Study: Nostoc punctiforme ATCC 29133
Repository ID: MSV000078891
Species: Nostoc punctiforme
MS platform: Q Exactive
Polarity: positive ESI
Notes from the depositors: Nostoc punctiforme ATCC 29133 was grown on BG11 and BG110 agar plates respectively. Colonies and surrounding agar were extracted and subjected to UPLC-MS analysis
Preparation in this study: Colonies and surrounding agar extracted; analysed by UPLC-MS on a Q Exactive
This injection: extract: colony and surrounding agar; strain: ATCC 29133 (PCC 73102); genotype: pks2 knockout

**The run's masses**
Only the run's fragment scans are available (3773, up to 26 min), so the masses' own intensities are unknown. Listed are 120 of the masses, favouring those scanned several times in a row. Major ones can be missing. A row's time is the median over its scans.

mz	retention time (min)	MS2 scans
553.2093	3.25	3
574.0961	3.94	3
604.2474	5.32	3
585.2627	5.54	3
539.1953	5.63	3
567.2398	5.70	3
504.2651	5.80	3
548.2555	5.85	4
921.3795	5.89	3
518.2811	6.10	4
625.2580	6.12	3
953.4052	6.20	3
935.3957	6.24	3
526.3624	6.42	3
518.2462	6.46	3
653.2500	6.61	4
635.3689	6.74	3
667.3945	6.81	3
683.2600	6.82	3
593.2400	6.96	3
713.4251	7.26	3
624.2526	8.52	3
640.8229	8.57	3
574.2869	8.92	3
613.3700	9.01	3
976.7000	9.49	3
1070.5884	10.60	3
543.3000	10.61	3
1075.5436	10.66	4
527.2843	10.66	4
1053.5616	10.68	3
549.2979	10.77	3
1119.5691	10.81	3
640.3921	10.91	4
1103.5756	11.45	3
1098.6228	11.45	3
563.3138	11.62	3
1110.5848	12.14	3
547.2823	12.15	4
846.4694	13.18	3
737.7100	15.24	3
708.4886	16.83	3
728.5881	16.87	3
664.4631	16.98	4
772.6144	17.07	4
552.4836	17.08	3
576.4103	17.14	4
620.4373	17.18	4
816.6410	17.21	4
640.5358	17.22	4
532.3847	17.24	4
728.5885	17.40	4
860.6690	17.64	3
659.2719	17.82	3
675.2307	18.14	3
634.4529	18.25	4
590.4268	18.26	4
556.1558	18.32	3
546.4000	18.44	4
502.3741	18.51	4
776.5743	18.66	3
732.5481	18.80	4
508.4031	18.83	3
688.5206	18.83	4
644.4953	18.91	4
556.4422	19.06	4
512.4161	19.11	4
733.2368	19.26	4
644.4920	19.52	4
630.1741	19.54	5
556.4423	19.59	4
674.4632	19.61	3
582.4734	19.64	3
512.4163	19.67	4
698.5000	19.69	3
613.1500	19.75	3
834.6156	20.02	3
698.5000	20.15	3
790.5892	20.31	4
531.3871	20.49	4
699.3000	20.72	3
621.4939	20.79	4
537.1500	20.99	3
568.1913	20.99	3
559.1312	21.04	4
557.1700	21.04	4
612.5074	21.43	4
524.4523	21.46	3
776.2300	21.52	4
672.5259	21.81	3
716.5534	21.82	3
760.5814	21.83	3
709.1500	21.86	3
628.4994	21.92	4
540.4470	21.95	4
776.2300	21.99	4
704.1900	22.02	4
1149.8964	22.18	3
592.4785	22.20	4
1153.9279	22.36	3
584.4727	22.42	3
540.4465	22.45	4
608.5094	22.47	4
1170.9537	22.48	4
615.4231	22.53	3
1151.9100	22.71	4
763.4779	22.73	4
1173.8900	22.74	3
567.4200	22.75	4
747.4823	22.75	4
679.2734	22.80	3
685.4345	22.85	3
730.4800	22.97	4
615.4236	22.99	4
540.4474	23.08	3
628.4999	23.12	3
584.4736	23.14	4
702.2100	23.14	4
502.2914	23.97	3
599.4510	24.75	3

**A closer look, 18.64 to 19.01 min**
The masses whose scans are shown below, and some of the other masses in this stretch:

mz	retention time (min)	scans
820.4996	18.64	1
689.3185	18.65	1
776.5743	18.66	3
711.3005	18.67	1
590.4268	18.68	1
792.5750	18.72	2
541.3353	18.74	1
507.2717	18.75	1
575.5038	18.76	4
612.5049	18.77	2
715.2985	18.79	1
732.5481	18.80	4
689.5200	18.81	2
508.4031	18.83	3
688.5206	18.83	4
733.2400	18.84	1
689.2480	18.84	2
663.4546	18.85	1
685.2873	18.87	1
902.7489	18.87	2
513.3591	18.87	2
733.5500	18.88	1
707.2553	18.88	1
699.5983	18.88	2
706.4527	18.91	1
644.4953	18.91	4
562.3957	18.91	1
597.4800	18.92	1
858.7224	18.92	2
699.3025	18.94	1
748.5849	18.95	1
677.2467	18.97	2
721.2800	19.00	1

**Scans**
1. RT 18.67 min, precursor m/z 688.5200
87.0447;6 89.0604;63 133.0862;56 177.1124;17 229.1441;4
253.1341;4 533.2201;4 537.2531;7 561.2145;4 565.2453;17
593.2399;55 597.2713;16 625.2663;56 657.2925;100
Assigned ions: 133.0862 C6H13O3+, 89.0604 C4H9O2+. Ion C34H74NO12+, likely [M+NH4]+ of C34H70O12; structure open. Some main peaks are unassigned, so the spectrum may be mixed.

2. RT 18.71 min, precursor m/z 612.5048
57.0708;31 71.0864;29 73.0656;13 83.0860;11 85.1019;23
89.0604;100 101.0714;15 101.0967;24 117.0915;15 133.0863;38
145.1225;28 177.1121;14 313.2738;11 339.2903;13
Assigned ions: 145.1225 C8H17O2+, 71.0864 C5H11+, 57.0708 C4H9+. [M+NH4]+ of C32H66O9; a weak lead is CCCCCCCCCCCCOCCOCCOCCOCCOCCOCCOCCOCCOCCCC or something close to it. Class: Organooxygen compounds.

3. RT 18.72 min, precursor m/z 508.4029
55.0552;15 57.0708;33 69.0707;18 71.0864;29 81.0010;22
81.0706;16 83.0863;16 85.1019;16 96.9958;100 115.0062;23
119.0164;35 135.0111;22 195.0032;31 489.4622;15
Small ions: 83.0863 C6H11+, 81.0706 C6H9+, 71.0864 C5H11+, 69.0707 C5H9+, 57.0708 C4H9+. Tentative formulas, best first: C27H58NO5S+, score 0.10. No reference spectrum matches.

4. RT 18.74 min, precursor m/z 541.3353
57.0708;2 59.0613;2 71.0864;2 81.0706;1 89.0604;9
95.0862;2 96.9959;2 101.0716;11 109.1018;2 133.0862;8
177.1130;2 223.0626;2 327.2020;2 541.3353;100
Small ions: 101.0716 C4H9N2O+, 95.0862 C7H11+, 89.0604 C4H9O2+, 71.0864 C5H11+, 59.0613 C2H7N2+. Tentative formulas, best first: C24H49N2O11+, score 0.19. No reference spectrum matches.

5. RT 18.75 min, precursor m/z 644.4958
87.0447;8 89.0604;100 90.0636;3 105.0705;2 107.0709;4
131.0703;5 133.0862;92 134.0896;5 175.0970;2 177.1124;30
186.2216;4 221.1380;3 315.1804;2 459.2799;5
Fragments: 177.1124 C8H17O4+, 133.0862 C6H13O3+, 89.0604 C4H9O2+. Ion C32H70NO11+, likely [M+NH4]+ of C32H66O11; structure open.
Possible structures for C32H66O11 [M+NH4]+ (probability):
CCCCCCCCCCCCOCCOCCOCCOCCOCCOCCOCCOCCOCCOCCO: 0.37
CC(C)CC(C)CC(CC(C)C)OCCOCCOCCOCCOCCOCCOCCOCCOCCOCCO: 0.06
CCCCCCCCCCC(C)OCCOCCOCCOCCOCCOCCOCCOCCOCCOCCO (in silico): 0.04
none of these: 0.53

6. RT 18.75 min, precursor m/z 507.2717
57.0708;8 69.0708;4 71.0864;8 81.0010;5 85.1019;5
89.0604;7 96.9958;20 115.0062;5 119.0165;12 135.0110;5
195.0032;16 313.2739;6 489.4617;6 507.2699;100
Small ions: 89.0604 C4H9O2+, 85.1019 C6H13+, 71.0864 C5H11+, 69.0708 C5H9+, 57.0708 C4H9+. Formula: undetermined. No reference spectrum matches.

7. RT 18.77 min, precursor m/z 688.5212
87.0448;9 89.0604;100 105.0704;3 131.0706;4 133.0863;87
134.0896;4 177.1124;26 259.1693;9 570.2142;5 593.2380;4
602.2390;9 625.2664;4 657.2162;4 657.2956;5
Fragments: 133.0863 C6H13O3+, 89.0604 C4H9O2+. Ion C34H74NO12+, likely [M+NH4]+ of C34H70O12; structure open.
Possible structures for C34H70O12 [M+NH4]+ (probability):
CCCCCCCCCCCCOCCOCCOCCOCCOCCOCCOCCOCCOCCOCCOCCO: 0.36
CCCCCCCCCCC(C)OCCOCCOCCOCCOCCOCCOCCOCCOCCOCCOCCO (in silico): 0.04
none of these: 0.60

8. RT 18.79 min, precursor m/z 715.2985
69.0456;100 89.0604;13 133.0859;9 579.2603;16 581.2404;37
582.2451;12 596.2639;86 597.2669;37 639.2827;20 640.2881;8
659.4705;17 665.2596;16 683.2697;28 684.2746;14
Small ions: 89.0604 C4H9O2+, 69.0456 C3H5N2+. Formula: undetermined. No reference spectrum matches.

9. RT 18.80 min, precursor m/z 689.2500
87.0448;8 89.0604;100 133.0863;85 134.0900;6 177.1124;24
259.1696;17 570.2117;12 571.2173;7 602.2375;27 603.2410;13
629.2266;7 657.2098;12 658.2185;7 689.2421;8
Small ions: 89.0604 C4H9O2+, 87.0448 C4H7O2+. Tentative formulas, best first: C38H38N2NaO9+, score 0.13. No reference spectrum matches.

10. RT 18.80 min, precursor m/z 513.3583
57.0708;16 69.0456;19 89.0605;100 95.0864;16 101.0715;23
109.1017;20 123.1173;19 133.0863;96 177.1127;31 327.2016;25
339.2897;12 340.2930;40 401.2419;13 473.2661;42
Small ions: 123.1173 C9H15+, 109.1017 C8H13+, 101.0715 C4H9N2O+, 89.0605 C4H9O2+, 69.0456 C3H5N2+. Formula: undetermined. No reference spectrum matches.

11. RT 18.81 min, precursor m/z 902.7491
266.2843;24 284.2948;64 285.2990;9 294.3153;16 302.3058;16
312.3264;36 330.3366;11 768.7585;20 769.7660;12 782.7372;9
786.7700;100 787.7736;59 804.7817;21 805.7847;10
Formula: undetermined. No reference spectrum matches.

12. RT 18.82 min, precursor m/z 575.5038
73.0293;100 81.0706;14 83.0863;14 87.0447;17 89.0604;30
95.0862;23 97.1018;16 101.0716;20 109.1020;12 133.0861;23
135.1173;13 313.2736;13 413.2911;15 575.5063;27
Peaks explained: 97.1018 C7H13+, 95.0862 C7H11+, 87.0447 C4H7O2+, 83.0863 C6H11+, 81.0706 C6H9+, 73.0293 C3H5O2+. Ion formula probably C37H67O4+.

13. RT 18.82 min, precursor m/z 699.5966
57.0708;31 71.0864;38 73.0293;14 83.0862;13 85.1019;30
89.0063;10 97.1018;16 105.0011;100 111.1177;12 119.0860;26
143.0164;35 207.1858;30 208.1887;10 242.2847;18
Small ions: 119.0860 C9H11+, 97.1018 C7H13+, 85.1019 C6H13+, 71.0864 C5H11+, 57.0708 C4H9+. Formula: undetermined. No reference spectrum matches.

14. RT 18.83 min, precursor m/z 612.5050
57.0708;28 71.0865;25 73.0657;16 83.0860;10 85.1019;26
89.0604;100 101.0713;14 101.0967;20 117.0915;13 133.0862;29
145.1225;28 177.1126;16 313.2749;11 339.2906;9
Fragments: 145.1225 C8H17O2+, 85.1019 C6H13+, 71.0865 C5H11+, 57.0708 C4H9+. [M+NH4]+ of C32H66O9; a weak lead is CCCCCCCCCCCCOCCOCCOCCOCCOCCOCCOCCOCCOCCCC or something close to it.

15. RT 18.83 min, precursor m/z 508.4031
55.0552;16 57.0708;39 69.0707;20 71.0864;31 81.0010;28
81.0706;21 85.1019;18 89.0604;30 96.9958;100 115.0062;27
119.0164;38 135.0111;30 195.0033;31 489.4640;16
Small ions: 89.0604 C4H9O2+, 81.0706 C6H9+, 71.0864 C5H11+, 69.0707 C5H9+, 57.0708 C4H9+. Formula: undetermined. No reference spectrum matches.

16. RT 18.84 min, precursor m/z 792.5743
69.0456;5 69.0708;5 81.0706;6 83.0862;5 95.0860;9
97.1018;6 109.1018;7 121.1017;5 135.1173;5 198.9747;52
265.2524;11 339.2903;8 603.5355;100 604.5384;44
Assigned product ions: 603.5355 C39H71O4+, 339.2903 C21H39O3+, 265.2524 C18H33O+, 109.1018 C8H13+, 95.0860 C7H11+, 81.0706 C6H9+. Ion formula probably C42H83NO10P+.

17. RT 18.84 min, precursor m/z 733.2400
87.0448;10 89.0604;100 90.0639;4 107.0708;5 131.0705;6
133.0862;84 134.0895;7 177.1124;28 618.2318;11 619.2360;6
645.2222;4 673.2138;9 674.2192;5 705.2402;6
Small ions: 107.0708 C4H11O3+, 89.0604 C4H9O2+, 87.0448 C4H7O2+. Formula: undetermined. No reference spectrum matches.

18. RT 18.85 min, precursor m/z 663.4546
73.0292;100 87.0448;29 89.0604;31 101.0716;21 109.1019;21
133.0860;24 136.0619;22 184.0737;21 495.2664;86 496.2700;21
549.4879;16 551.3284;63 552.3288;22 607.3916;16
Mass differences fit C4H8 to 607.3916. Fragments: 551.3284 C34H48O4P+, 495.2664 C30H40O4P+, 109.1019 C8H13+. Ion C42H64O4P+, likely [M+H]+ of C42H63O4P; structure open.

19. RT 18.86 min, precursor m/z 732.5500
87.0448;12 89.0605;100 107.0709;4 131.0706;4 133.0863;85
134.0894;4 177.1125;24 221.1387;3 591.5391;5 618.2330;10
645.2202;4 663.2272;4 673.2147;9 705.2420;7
Assigned product ions: 133.0863 C6H13O3+, 89.0605 C4H9O2+. [M+NH4]+ of C36H74O13; a weak lead is CCCCCCCCCCCCOCCOCCOCCOCCOCCOCCOCCOCCOCCOCCOCCOCCO or something close to it.

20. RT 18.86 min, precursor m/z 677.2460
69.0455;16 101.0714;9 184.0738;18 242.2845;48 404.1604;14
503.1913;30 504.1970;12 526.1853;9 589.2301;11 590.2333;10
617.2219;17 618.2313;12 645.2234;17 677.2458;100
Mass differences fit CH4O to 645.2234. Small ions: 101.0714 C4H9N2O+, 69.0455 C3H5N2+. Formula: undetermined. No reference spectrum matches.

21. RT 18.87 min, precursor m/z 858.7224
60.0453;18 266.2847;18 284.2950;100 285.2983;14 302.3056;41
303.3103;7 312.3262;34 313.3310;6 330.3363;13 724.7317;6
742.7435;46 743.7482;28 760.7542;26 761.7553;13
Small ions: 60.0453 C2H6NO+. Formula: undetermined. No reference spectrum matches.

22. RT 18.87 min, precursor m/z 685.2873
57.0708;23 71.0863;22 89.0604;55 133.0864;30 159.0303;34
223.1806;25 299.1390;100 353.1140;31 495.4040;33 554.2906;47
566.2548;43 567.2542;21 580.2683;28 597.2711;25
Ion C37H41N4O9+, likely [M+H]+ of C37H40N4O9; structure open. A better scan would help confirm this.

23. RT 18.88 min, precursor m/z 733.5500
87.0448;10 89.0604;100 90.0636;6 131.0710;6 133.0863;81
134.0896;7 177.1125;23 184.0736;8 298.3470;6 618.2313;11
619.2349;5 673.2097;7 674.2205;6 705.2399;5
Ion C36H78NO13+, likely [M+NH4]+ of C36H74O13; structure open. The selected precursor is its M+1 isotope peak.

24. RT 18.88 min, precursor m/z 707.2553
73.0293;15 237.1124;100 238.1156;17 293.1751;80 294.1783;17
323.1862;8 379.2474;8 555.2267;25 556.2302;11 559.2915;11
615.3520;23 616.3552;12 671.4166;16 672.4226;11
Fragment formulas: 555.2267 C30H35O10+, 293.1751 C17H25O4+, 237.1124 C13H17O4+, 73.0293 C3H5O2+. Ion formula probably C34H43O16+.

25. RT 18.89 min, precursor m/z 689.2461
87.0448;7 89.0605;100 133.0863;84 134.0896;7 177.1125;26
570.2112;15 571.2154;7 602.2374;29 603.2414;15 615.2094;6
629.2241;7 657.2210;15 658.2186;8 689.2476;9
Mass differences fit CH4O to 657.2210. Small ions: 89.0605 C4H9O2+, 87.0448 C4H7O2+. Formula: undetermined. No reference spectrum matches.

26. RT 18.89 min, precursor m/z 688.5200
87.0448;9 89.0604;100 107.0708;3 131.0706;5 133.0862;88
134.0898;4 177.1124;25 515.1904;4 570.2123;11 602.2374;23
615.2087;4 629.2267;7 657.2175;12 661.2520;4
Fragments: 177.1124 C8H17O4+, 133.0862 C6H13O3+, 89.0604 C4H9O2+. Ion C34H74NO12+, likely [M+NH4]+ of C34H70O12; structure open. Class: Organooxygen compounds.
Possible structures for C34H70O12 [M+NH4]+ (probability):
CCCCCCCCCCCCOCCOCCOCCOCCOCCOCCOCCOCCOCCOCCOCCO: 0.36
CCCCCCCCCCC(C)OCCOCCOCCOCCOCCOCCOCCOCCOCCOCCOCCO (in silico): 0.04
none of these: 0.60

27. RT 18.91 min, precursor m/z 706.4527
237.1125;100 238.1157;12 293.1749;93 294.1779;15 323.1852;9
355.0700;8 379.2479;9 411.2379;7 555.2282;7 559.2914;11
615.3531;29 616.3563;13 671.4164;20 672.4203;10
Mass differences fit H2O + NH3 to 671.4164. Ion formula probably C39H64NO10+.

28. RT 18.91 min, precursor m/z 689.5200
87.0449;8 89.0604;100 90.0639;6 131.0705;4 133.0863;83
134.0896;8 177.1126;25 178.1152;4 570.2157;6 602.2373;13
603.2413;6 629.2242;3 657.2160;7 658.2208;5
Ion formula probably C34H74NO12+. The selected precursor is its M+1 isotope peak.

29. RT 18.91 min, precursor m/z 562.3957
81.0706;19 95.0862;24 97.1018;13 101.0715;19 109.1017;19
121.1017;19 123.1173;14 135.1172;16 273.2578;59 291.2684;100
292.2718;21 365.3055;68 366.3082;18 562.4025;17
Small ions: 121.1017 C9H13+, 109.1017 C8H13+, 101.0715 C4H9N2O+, 95.0862 C7H11+, 81.0706 C6H9+. Formula: undetermined. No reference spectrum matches.

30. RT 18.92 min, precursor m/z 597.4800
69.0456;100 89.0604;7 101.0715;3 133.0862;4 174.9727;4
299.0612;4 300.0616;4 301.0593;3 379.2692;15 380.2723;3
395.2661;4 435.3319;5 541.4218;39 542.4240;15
Mass differences fit C4H8 to 541.4218. Small ions: 89.0604 C4H9O2+, 69.0456 C3H5N2+. Formula: undetermined. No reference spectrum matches.

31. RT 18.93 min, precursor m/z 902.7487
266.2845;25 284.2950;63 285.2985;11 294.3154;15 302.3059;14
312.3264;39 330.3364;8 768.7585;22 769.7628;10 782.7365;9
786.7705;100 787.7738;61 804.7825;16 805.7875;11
Formula: undetermined. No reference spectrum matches.

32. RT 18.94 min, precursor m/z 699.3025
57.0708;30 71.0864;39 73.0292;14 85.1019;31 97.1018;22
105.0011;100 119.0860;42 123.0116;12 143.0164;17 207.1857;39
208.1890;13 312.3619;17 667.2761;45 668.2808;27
Mass differences fit CH4O to 667.2761. Small ions: 119.0860 C9H11+, 97.1018 C7H13+, 85.1019 C6H13+, 71.0864 C5H11+, 57.0708 C4H9+. Formula: undetermined. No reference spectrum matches.

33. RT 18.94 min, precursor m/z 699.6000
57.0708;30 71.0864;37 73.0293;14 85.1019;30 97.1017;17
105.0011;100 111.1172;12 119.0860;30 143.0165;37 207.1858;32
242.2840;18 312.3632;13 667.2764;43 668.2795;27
Small ions: 119.0860 C9H11+, 97.1017 C7H13+, 85.1019 C6H13+, 71.0864 C5H11+, 57.0708 C4H9+. Formula: undetermined. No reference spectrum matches.

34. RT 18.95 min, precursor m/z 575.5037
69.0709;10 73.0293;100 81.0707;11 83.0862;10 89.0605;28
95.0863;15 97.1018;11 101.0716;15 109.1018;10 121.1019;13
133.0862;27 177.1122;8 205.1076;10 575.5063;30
Fragment formulas: 121.1019 C9H13+, 95.0863 C7H11+, 81.0707 C6H9+, 73.0293 C3H5O2+. Ion formula probably C37H67O4+.

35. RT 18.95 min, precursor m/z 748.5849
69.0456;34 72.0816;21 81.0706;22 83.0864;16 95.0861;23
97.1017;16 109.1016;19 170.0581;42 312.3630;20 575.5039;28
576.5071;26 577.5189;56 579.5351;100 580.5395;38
Small ions: 109.1016 C8H13+, 95.0861 C7H11+, 81.0706 C6H9+, 72.0816 C4H10N+, 69.0456 C3H5N2+. Formula: undetermined. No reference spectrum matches. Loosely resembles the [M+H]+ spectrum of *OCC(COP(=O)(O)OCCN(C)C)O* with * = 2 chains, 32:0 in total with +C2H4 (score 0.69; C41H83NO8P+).

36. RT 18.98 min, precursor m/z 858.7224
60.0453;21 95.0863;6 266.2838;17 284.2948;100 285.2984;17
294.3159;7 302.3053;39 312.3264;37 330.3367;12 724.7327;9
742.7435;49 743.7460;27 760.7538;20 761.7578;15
Small ions: 95.0863 C7H11+, 60.0453 C2H6NO+. Formula: undetermined. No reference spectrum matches.

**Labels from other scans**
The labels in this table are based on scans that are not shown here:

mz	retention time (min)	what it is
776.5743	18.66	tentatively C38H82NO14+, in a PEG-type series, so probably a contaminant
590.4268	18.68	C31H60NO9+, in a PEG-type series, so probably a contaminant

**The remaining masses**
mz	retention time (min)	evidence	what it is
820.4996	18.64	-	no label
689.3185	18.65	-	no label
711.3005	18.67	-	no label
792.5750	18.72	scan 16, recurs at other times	tentatively C42H83NO10P+ (perhaps background, or a peak's tail)
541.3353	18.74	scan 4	no label
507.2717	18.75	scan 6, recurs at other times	no label (perhaps background, or a peak's tail)
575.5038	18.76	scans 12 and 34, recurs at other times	tentatively C37H67O4+ (perhaps background, or a peak's tail)
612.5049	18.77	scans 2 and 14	tentatively CCCCCCCCCCCCOCCOCCOCCOCCOCCOCCOCCOCCOCCCC or an isomer, C32H66O9 [M+NH4]+, usually a lab contaminant
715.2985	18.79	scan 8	no label
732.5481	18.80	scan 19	tentatively CCCCCCCCCCCCOCCOCCOCCOCCOCCOCCOCCOCCOCCOCCOCCOCCO or an isomer, C36H74O13 [M+NH4]+, usually a lab contaminant
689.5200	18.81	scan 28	perhaps an isotope peak of C34H74NO12+
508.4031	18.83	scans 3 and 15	no label
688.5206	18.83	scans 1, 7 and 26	probably C34H70O12 [M+NH4]+ (the spectrum may be mixed), in a PEG-type series, so probably a contaminant
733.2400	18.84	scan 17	no label
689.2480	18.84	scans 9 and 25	no label
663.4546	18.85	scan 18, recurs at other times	probably C42H63O4P [M+H]+ (perhaps background, or a peak's tail)
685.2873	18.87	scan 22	probably C37H40N4O9 [M+H]+
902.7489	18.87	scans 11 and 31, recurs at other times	no label (perhaps background, or a peak's tail)
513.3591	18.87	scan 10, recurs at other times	no label (perhaps background, or a peak's tail)
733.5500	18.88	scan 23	perhaps an isotope peak of C36H78NO13+
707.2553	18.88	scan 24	tentatively C34H43O16+
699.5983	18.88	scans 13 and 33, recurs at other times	no label (perhaps background, or a peak's tail)
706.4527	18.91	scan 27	tentatively C39H64NO10+
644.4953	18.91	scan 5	probably C32H66O11 [M+NH4]+, in a PEG-type series, so probably a contaminant
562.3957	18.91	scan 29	no label
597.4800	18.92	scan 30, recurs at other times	no label (perhaps background, or a peak's tail)
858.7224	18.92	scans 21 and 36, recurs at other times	no label (perhaps background, or a peak's tail)
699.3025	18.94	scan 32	no label
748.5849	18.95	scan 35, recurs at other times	no label (perhaps background, or a peak's tail)
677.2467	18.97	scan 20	no label
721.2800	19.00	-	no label